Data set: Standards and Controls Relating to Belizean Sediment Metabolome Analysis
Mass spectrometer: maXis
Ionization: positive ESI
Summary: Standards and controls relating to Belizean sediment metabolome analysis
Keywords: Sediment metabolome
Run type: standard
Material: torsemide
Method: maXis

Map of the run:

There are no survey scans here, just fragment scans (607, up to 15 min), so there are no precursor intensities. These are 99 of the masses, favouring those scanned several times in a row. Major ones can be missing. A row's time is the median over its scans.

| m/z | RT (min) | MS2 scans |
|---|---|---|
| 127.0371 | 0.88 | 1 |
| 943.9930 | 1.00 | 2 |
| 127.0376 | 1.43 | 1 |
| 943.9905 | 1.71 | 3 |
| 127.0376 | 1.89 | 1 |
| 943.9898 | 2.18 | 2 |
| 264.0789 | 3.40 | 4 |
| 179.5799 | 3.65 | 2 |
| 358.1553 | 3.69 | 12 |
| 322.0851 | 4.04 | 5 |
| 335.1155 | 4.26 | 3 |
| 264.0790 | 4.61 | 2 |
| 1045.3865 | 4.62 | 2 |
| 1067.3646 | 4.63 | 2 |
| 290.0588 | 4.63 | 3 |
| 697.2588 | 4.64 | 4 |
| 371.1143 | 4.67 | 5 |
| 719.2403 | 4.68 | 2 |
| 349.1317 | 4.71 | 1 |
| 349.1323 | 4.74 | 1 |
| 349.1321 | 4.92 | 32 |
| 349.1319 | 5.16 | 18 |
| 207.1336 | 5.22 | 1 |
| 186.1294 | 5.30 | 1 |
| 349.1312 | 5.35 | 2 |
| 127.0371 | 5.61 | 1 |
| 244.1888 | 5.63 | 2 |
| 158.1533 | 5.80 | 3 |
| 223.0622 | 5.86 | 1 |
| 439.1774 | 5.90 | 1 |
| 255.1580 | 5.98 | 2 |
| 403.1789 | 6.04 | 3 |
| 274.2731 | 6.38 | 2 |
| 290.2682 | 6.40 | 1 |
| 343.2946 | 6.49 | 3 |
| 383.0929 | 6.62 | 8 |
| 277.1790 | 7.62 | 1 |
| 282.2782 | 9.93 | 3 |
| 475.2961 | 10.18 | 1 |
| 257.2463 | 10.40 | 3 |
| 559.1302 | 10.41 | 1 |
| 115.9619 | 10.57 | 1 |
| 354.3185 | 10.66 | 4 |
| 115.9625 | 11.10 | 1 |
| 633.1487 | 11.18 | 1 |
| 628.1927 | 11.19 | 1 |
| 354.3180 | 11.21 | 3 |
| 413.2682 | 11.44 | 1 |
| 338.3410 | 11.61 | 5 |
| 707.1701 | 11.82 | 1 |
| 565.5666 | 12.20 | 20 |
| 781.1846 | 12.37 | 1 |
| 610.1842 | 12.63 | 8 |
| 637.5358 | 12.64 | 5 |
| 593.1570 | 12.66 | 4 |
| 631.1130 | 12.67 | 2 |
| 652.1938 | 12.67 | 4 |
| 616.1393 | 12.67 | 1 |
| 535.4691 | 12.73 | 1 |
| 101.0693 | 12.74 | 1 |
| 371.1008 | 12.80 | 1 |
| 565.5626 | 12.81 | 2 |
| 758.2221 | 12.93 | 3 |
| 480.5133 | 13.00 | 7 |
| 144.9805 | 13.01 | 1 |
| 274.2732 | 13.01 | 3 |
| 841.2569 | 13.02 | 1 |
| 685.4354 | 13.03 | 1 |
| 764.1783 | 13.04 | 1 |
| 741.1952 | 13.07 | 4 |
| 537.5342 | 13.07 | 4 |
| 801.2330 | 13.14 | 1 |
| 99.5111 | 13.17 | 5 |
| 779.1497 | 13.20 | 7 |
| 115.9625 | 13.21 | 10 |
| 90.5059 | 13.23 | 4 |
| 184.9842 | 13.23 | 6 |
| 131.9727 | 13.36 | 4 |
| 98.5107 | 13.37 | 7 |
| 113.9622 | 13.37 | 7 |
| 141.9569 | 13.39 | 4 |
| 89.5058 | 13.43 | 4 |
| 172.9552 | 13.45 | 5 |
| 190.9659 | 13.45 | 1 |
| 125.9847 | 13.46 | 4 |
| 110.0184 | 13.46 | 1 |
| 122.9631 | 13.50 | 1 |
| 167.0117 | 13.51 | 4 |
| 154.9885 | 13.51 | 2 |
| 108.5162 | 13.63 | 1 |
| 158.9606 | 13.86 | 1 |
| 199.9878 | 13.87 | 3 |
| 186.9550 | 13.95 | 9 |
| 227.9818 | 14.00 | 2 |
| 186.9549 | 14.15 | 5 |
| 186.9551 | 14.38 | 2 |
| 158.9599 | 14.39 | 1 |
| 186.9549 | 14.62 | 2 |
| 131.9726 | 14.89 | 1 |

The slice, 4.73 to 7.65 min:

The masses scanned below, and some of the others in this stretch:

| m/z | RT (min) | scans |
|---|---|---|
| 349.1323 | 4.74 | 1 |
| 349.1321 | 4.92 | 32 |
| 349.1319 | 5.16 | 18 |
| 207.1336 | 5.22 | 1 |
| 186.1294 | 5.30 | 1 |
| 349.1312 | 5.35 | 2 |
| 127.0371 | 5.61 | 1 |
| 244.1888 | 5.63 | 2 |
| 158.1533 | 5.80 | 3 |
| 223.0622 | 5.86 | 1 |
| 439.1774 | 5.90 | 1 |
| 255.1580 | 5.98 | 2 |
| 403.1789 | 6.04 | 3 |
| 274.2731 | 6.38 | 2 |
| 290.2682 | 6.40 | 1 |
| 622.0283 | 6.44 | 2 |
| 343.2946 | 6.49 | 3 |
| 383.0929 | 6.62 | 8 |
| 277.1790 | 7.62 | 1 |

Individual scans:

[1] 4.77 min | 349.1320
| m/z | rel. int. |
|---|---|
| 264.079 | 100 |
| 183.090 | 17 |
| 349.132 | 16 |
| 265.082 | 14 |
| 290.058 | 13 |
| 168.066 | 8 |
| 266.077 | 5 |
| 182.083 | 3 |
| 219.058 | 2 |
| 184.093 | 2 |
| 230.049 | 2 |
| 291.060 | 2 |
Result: Torasemide, C16H20N4O3S, [M+H]+, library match (level 2). SMILES Cc1cccc(Nc2ccncc2S(=O)(=O)NC(=O)NC(C)C)c1. (Organoheterocyclic compounds > Pyridines and derivatives).
Fragment ions: 182.083 C6H16NO3S+; 264.079 C12H14N3O2S+ (loss of C4H7NO); 290.058 C13H12N3O3S+ (loss of C3H9N); 349.132 precursor

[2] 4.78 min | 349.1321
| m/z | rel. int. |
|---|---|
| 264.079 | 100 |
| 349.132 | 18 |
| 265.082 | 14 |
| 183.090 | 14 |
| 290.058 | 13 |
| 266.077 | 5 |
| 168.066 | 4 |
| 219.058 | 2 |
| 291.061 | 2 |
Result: Level 2: Torasemide | C16H20N4O3S | [M+H]+ | Cc1cccc(Nc2ccncc2S(=O)(=O)NC(=O)NC(C)C)c1 A positional isomer or stereoisomer could give the same spectrum. Belongs to Organoheterocyclic compounds / Pyridines and derivatives.
Fragment ions: 219.058 C11H11N2OS+; 264.079 C12H14N3O2S+ (loss of C4H7NO); 290.058 C13H12N3O3S+ (loss of C3H9N); 349.132 precursor

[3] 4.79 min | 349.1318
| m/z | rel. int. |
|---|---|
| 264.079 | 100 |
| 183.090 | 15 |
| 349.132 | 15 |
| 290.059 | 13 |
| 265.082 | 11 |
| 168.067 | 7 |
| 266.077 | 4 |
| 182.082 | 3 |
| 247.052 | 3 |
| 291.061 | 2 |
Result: C16H20N4O3S, seen as [M+H]+. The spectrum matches Torasemide, Cc1cccc(Nc2ccncc2S(=O)(=O)NC(=O)NC(C)C)c1 (MSI level 2). Class: Organoheterocyclic compounds > Pyridines and derivatives.
Fragment ions: 247.052 C12H11N2O2S+; 264.079 C12H14N3O2S+ (loss of C4H7NO); 290.059 C13H12N3O3S+ (loss of C3H9N); 349.132 precursor

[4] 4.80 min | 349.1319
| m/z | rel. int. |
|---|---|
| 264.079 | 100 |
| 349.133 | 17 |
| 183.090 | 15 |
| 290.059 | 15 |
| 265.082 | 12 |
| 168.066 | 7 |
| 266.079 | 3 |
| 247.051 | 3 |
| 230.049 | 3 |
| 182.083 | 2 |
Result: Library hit: Torasemide; C16H20N4O3S; [M+H]+; Cc1cccc(Nc2ccncc2S(=O)(=O)NC(=O)NC(C)C)c1. Compound class: Pyridines and derivatives.
Fragment ions: 182.083 C6H16NO3S+; 247.051 C12H11N2O2S+; 264.079 C12H14N3O2S+ (loss of C4H7NO); 290.059 C13H12N3O3S+ (loss of C3H9N); 349.133 precursor

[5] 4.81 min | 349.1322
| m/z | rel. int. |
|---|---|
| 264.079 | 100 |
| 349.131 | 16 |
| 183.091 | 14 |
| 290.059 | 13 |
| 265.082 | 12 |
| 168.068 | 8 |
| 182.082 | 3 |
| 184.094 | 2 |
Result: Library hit: Torasemide; C16H20N4O3S; [M+H]+; CC(C)NC(=O)NS(=O)(=O)c1cnccc1Nc1cccc(C)c1. Class: Pyridines and derivatives.
Fragment ions: 168.068 C5H14NO3S+; 349.131 precursor

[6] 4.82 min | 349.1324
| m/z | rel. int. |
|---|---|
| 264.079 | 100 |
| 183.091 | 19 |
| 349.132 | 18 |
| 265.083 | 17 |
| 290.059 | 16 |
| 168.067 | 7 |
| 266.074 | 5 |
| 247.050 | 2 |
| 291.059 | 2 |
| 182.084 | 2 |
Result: Putatively Torasemide (C16H20N4O3S, [M+H]+): Cc1cccc(Nc2ccncc2S(=O)(=O)NC(=O)NC(C)C)c1. Class: Organoheterocyclic compounds / Pyridines and derivatives.
Fragment ions: 182.084 C6H16NO3S+; 349.132 precursor

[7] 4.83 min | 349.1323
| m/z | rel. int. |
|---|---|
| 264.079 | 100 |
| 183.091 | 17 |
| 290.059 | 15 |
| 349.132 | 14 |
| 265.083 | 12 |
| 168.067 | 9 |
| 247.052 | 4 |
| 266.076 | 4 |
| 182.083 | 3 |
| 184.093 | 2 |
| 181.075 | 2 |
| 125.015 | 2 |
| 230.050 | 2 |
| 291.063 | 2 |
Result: [M+H]+, C16H20N4O3S, Cc1cccc(Nc2ccncc2S(=O)(=O)NC(=O)NC(C)C)c1, Torasemide [level 2]. Class: Organoheterocyclic compounds > Pyridines and derivatives.
Fragment ions: 182.083 C6H16NO3S+; 247.052 C12H11N2O2S+; 349.132 precursor

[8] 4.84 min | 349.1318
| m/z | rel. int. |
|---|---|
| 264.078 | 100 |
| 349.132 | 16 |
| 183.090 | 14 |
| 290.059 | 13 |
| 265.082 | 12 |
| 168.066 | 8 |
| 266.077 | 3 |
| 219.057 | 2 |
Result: Level 2: Torasemide | C16H20N4O3S | [M+H]+ | Cc1cccc(Nc2ccncc2S(=O)(=O)NC(=O)NC(C)C)c1. Belongs to Organoheterocyclic compounds > Pyridines and derivatives.
Fragment ions: 219.057 C11H11N2OS+; 264.078 C12H14N3O2S+ (loss of C4H7NO); 349.132 precursor

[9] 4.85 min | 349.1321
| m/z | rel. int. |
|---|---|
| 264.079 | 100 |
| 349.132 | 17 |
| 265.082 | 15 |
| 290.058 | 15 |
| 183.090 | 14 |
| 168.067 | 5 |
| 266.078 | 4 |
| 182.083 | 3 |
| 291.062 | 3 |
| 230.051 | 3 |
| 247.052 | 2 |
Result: Torasemide, C16H20N4O3S, [M+H]+, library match (level 2). SMILES O=C(NC(C)C)NS(=O)(=O)c1cnccc1Nc1cccc(C)c1. (Pyridines and derivatives).
Fragment ions: 168.067 C5H14NO3S+; 182.083 C6H16NO3S+; 247.052 C12H11N2O2S+; 264.079 C12H14N3O2S+ (loss of C4H7NO); 290.058 C13H12N3O3S+ (loss of C3H9N); 349.132 precursor

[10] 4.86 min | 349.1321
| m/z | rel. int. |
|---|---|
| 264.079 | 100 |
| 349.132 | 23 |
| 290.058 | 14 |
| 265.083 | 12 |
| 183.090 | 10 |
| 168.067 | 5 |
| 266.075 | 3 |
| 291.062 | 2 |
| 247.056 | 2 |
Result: Level 2: Torasemide | C16H20N4O3S | [M+H]+ | Cc1cccc(Nc2ccncc2S(=O)(=O)NC(=O)NC(C)C)c1. (Organoheterocyclic compounds > Pyridines and derivatives).
Fragment ions: 264.079 C12H14N3O2S+ (loss of C4H7NO); 290.058 C13H12N3O3S+ (loss of C3H9N); 349.132 precursor

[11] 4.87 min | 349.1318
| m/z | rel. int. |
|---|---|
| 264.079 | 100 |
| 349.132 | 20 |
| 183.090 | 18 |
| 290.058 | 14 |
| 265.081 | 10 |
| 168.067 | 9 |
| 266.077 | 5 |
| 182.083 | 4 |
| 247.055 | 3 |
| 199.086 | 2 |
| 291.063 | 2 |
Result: [M+H]+ of Torasemide (C16H20N4O3S); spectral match. Cc1cccc(Nc2ccncc2S(=O)(=O)NC(=O)NC(C)C)c1. Compound class: Organoheterocyclic compounds > Pyridines and derivatives.
Fragment ions: 182.083 C6H16NO3S+; 199.086 C12H11N2O+; 264.079 C12H14N3O2S+ (loss of C4H7NO); 290.058 C13H12N3O3S+ (loss of C3H9N); 349.132 precursor

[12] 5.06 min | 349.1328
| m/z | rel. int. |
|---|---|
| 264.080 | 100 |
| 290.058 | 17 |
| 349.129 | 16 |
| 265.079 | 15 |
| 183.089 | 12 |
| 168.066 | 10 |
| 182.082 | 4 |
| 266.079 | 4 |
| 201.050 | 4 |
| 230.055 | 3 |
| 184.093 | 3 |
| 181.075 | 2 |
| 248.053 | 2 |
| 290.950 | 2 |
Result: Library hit: Torasemide; C16H20N4O3S; [M+H]+; Cc1cccc(Nc2ccncc2S(=O)(=O)NC(=O)NC(C)C)c1. Regioisomers cannot be ruled out by MS2. Class: Organoheterocyclic compounds / Pyridines and derivatives.
Fragment ions: 183.089 C4H15N4O2S+; 230.055 C11H8N3O3+; 264.080 C14H16O3S+•; 290.058 C13H12N3O3S+ (loss of C3H9N); 349.129 precursor

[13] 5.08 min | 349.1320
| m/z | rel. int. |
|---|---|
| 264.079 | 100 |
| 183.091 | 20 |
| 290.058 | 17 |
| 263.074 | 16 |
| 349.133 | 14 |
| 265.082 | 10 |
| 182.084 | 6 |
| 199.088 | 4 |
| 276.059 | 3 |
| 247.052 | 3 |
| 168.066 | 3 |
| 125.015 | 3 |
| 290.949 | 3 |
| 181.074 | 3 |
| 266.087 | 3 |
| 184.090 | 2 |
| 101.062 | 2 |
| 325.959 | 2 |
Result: Tentative: Torasemide (C16H20N4O3S, [M+H]+), Cc1cccc(Nc2ccncc2S(=O)(=O)NC(=O)NC(C)C)c1, or a close isomer. Belongs to Organoheterocyclic compounds > Pyridines and derivatives.
Fragment ions: 125.015 C5H5N2S+; 182.084 C6H16NO3S+; 199.088 C9H15N2OS+; 247.052 C12H11N2O2S+; 290.058 C13H12N3O3S+ (loss of C3H9N); 349.133 precursor

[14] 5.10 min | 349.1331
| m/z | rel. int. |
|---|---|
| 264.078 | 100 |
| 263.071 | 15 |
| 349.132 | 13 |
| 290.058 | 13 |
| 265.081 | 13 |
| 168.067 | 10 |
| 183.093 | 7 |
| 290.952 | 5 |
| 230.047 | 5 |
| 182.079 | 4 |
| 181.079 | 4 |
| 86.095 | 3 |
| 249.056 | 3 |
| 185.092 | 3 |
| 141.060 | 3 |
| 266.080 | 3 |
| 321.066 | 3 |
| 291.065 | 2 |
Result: C16H20N4O3S, [M+H]+: Torasemide or an isomer (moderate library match). Cc1cccc(Nc2ccncc2S(=O)(=O)NC(=O)NC(C)C)c1. (Pyridines and derivatives).
Fragment ions: 264.078 C12H14N3O2S+ (loss of C4H7NO); 290.058 C13H12N3O3S+ (loss of C3H9N); 349.132 precursor

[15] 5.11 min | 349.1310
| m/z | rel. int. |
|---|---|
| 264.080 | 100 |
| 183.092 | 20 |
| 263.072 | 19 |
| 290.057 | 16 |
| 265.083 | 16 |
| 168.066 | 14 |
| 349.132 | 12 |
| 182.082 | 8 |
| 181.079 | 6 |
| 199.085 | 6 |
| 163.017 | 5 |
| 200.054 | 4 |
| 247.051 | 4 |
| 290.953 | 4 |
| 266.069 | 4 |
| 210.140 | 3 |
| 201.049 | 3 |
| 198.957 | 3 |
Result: Formula C16H20N4O3S, ion [M+H]+. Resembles Torasemide (c1cncc(S(=O)(=O)NC(=O)NC(C)C)c1Nc1cccc(C)c1) but not peak for peak; possibly an isomer. Compound class: Organoheterocyclic compounds / Pyridines and derivatives.
Fragment ions: 247.051 C12H11N2O2S+; 264.080 C14H16O3S+•; 290.057 C13H12N3O3S+ (loss of C3H9N); 349.132 precursor

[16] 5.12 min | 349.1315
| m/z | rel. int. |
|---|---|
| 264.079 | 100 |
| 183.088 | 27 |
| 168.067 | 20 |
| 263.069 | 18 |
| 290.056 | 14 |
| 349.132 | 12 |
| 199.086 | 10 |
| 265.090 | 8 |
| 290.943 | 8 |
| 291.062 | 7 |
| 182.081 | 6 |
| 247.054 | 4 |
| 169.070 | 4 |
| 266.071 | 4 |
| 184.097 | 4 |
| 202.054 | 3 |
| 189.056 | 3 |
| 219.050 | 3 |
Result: C16H20N4O3S, [M+H]+: Torasemide or an isomer (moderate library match). Cc1cccc(Nc2ccncc2S(=O)(=O)NC(=O)NC(C)C)c1. Compound class: Organoheterocyclic compounds / Pyridines and derivatives.
Fragment ions: 183.088 C9H13NO3+•; 264.079 C12H14N3O2S+ (loss of C4H7NO); 349.132 precursor

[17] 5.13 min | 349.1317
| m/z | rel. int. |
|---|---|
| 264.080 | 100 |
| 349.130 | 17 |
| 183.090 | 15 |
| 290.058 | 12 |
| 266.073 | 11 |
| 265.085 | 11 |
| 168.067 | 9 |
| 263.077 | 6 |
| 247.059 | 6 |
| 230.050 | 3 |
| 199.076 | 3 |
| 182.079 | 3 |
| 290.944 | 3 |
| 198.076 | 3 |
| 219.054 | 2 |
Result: Tentative: Torasemide (C16H20N4O3S, [M+H]+), Cc1cccc(Nc2ccncc2S(=O)(=O)NC(=O)NC(C)C)c1, or a close isomer. Belongs to Organoheterocyclic compounds > Pyridines and derivatives.
Fragment ions: 168.067 C5H14NO3S+; 264.080 C14H16O3S+•; 266.073 C15H12N3S+; 290.058 C13H12N3O3S+ (loss of C3H9N); 349.130 precursor

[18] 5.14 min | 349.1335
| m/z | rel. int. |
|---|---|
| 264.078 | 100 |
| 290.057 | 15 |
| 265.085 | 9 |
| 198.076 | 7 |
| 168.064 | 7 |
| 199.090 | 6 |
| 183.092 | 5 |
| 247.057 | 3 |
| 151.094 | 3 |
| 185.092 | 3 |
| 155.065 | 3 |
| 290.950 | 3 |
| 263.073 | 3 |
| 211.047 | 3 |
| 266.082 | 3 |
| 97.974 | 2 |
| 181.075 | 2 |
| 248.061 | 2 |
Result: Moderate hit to Torasemide, Cc1cccc(Nc2ccncc2S(=O)(=O)NC(=O)NC(C)C)c1; C16H20N4O3S as [M+H]+. The formula is firmer than the structure. (Organoheterocyclic compounds / Pyridines and derivatives).
Fragment ions: 168.064 C8H10NO3+; 264.078 C12H14N3O2S+ (loss of C4H7NO); 290.057 C13H12N3O3S+ (loss of C3H9N)

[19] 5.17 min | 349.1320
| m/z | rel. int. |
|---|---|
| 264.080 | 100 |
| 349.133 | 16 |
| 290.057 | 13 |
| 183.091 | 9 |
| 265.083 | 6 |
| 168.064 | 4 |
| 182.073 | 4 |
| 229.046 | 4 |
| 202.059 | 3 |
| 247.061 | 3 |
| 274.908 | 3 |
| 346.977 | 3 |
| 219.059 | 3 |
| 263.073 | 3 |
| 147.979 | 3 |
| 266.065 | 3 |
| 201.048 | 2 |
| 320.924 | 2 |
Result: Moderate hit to Torasemide, Cc1cccc(Nc2ccncc2S(=O)(=O)NC(=O)NC(C)C)c1; C16H20N4O3S as [M+H]+. The formula is firmer than the structure. Class: Pyridines and derivatives.
Fragment ions: 183.091 C12H11N2+; 201.048 C11H9N2S+; 264.080 C14H16O3S+•; 290.057 C13H12N3O3S+ (loss of C3H9N); 349.133 precursor

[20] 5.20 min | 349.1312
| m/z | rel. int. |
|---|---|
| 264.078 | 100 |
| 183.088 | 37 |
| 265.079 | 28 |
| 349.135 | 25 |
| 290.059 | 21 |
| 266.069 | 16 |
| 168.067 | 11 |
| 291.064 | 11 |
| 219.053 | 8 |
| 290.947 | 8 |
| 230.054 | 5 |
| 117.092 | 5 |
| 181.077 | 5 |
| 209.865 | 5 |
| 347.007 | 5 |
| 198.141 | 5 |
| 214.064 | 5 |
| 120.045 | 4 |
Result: C16H20N4O3S, [M+H]+: Torasemide or an isomer (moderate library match). Cc1cccc(Nc2ccncc2S(=O)(=O)NC(=O)NC(C)C)c1. Compound class: Pyridines and derivatives.
Fragment ions: 183.088 C9H13NO3+•; 230.054 C11H8N3O3+; 264.078 C12H14N3O2S+ (loss of C4H7NO); 291.064 C13H13N3O3S+•

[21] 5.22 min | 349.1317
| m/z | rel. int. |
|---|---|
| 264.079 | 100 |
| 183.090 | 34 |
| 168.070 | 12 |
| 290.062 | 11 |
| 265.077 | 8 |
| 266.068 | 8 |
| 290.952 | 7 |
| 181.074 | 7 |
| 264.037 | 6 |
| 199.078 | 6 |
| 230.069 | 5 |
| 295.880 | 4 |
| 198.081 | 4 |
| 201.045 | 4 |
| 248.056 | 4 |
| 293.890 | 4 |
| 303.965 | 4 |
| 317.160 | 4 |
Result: Tentative: Torasemide (C16H20N4O3S, [M+H]+), Cc1cccc(Nc2ccncc2S(=O)(=O)NC(=O)NC(C)C)c1, or a close isomer. Compound class: Pyridines and derivatives.
Fragment ions: 168.070 C8H12N2S+•; 264.079 C14H16O3S+•

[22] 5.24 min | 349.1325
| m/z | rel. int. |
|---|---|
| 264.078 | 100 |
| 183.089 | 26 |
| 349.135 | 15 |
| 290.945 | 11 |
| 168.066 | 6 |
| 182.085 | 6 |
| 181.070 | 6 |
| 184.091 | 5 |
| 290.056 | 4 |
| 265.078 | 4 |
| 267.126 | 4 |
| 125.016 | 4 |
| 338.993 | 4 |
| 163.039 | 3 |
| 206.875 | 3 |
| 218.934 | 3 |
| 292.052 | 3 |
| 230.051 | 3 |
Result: [M+H]+ of C16H20N4O3S: Torasemide, Cc1cccc(Nc2ccncc2S(=O)(=O)NC(=O)NC(C)C)c1. Likely class: Pyridines and derivatives.
Chance of each structure for C16H20N4O3S [M+H]+: 0.96 Torasemide, Cc1cccc(Nc2ccncc2S(=O)(=O)NC(=O)NC(C)C)c1; 0.04 not listed
Fragment ions: 181.070 C7H9N4O2+; 183.089 C4H15N4O2S+; 264.078 C12H14N3O2S+ (loss of C4H7NO); 267.126 C12H19N4OS+ (loss of C4H2O2)

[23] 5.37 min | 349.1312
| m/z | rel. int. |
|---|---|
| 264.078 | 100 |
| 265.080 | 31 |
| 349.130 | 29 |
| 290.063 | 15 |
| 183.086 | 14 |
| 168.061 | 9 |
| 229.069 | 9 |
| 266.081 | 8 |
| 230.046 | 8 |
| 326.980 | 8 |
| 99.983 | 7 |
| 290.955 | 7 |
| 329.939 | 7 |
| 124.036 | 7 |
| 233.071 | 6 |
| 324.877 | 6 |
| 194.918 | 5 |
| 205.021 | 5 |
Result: [M+H]+ of C16H20N4O3S: Torasemide, Cc1cccc(Nc2ccncc2S(=O)(=O)NC(=O)NC(C)C)c1. Likely class: Pyridines and derivatives.
Chance of each structure for C16H20N4O3S [M+H]+: 1.00 Torasemide, Cc1cccc(Nc2ccncc2S(=O)(=O)NC(=O)NC(C)C)c1; 0.00 not listed
Fragment ions: 183.086 C7H11N4O2+; 264.078 C12H14N3O2S+ (loss of C4H7NO); 349.130 precursor

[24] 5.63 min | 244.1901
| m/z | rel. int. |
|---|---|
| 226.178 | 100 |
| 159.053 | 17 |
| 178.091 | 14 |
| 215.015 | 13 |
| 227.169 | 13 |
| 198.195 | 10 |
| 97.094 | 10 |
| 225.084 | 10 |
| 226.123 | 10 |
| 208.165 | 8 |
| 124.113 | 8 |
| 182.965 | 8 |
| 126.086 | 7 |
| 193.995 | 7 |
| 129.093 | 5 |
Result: Ion formula C13H26NO3+; adduct and structure open.
Fragment ions: 226.178 C13H24NO2+ (loss of H2O)

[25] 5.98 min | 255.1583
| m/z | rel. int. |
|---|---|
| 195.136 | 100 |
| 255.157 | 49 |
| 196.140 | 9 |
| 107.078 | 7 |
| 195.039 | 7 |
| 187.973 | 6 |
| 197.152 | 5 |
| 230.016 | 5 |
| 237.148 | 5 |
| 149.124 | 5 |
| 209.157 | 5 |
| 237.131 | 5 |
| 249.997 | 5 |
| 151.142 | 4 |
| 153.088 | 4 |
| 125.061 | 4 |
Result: Ion C14H23O4+, likely [M+H]+ of C14H22O4; structure open. A better scan would help confirm this.
Fragment ions: 195.136 C12H19O2+ (loss of C2H4O2); 197.152 C12H21O2+ (loss of C2H2O2); 237.148 C14H21O3+ (loss of H2O); 255.157 precursor

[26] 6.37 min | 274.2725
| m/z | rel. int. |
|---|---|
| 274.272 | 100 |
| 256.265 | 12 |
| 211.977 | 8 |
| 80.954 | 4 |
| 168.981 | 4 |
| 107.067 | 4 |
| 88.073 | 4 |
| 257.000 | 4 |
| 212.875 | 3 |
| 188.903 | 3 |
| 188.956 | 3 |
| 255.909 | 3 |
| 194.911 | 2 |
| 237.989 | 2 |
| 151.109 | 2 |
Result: Best ion formula, uncertain: C16H36NO2+. A better scan would help confirm this.

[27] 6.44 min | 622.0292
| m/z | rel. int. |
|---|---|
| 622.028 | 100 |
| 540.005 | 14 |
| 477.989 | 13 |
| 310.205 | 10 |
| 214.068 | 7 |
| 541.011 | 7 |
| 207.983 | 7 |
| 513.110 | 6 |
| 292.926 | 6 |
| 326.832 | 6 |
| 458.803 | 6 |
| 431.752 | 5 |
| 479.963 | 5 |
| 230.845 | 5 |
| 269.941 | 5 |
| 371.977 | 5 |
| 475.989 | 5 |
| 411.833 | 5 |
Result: No confident formula. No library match.

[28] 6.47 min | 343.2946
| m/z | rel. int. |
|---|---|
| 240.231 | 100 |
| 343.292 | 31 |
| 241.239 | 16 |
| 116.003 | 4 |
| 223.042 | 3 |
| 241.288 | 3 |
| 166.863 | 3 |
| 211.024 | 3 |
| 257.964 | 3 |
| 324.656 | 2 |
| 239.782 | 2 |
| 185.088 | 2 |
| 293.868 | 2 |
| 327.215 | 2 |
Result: Ion formula C19H39N2O3+; adduct and structure open. Likely class: Carboxylic acids and derivatives.
Fragment ions: 240.231 C15H30NO+; 343.292 precursor

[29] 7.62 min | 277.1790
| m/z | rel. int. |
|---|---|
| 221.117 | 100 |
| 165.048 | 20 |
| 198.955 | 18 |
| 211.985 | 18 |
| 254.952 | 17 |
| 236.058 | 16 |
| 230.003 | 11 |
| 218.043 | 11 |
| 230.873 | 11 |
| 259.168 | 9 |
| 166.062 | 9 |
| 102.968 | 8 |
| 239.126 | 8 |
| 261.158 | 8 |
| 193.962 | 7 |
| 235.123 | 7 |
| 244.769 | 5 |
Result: Best ion formula, uncertain: C17H25O3+. The call may need more than this one scan.

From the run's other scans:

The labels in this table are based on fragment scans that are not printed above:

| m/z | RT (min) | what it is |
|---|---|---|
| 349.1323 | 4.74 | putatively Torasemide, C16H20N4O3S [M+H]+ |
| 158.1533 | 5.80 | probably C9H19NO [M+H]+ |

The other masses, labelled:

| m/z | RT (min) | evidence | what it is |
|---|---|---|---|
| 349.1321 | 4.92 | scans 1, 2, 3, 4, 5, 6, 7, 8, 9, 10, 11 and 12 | putatively Torasemide, C16H20N4O3S [M+H]+ |
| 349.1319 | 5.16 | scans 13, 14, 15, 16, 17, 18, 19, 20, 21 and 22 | Torasemide, C16H20N4O3S [M+H]+ |
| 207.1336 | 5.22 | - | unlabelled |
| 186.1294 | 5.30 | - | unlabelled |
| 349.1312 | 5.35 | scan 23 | Torasemide, C16H20N4O3S [M+H]+ |
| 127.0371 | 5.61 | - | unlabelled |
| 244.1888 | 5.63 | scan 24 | C13H26NO3+ |
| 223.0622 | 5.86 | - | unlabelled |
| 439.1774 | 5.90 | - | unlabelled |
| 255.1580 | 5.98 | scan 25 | probably C14H22O4 [M+H]+ |
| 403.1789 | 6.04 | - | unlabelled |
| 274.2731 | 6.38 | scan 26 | tentatively C16H36NO2+ |
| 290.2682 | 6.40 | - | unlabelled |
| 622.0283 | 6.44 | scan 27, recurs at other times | unlabelled (perhaps background, or a peak's tail) |
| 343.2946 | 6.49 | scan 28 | C19H39N2O3+ |
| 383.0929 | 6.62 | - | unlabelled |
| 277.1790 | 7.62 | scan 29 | tentatively C17H25O3+ |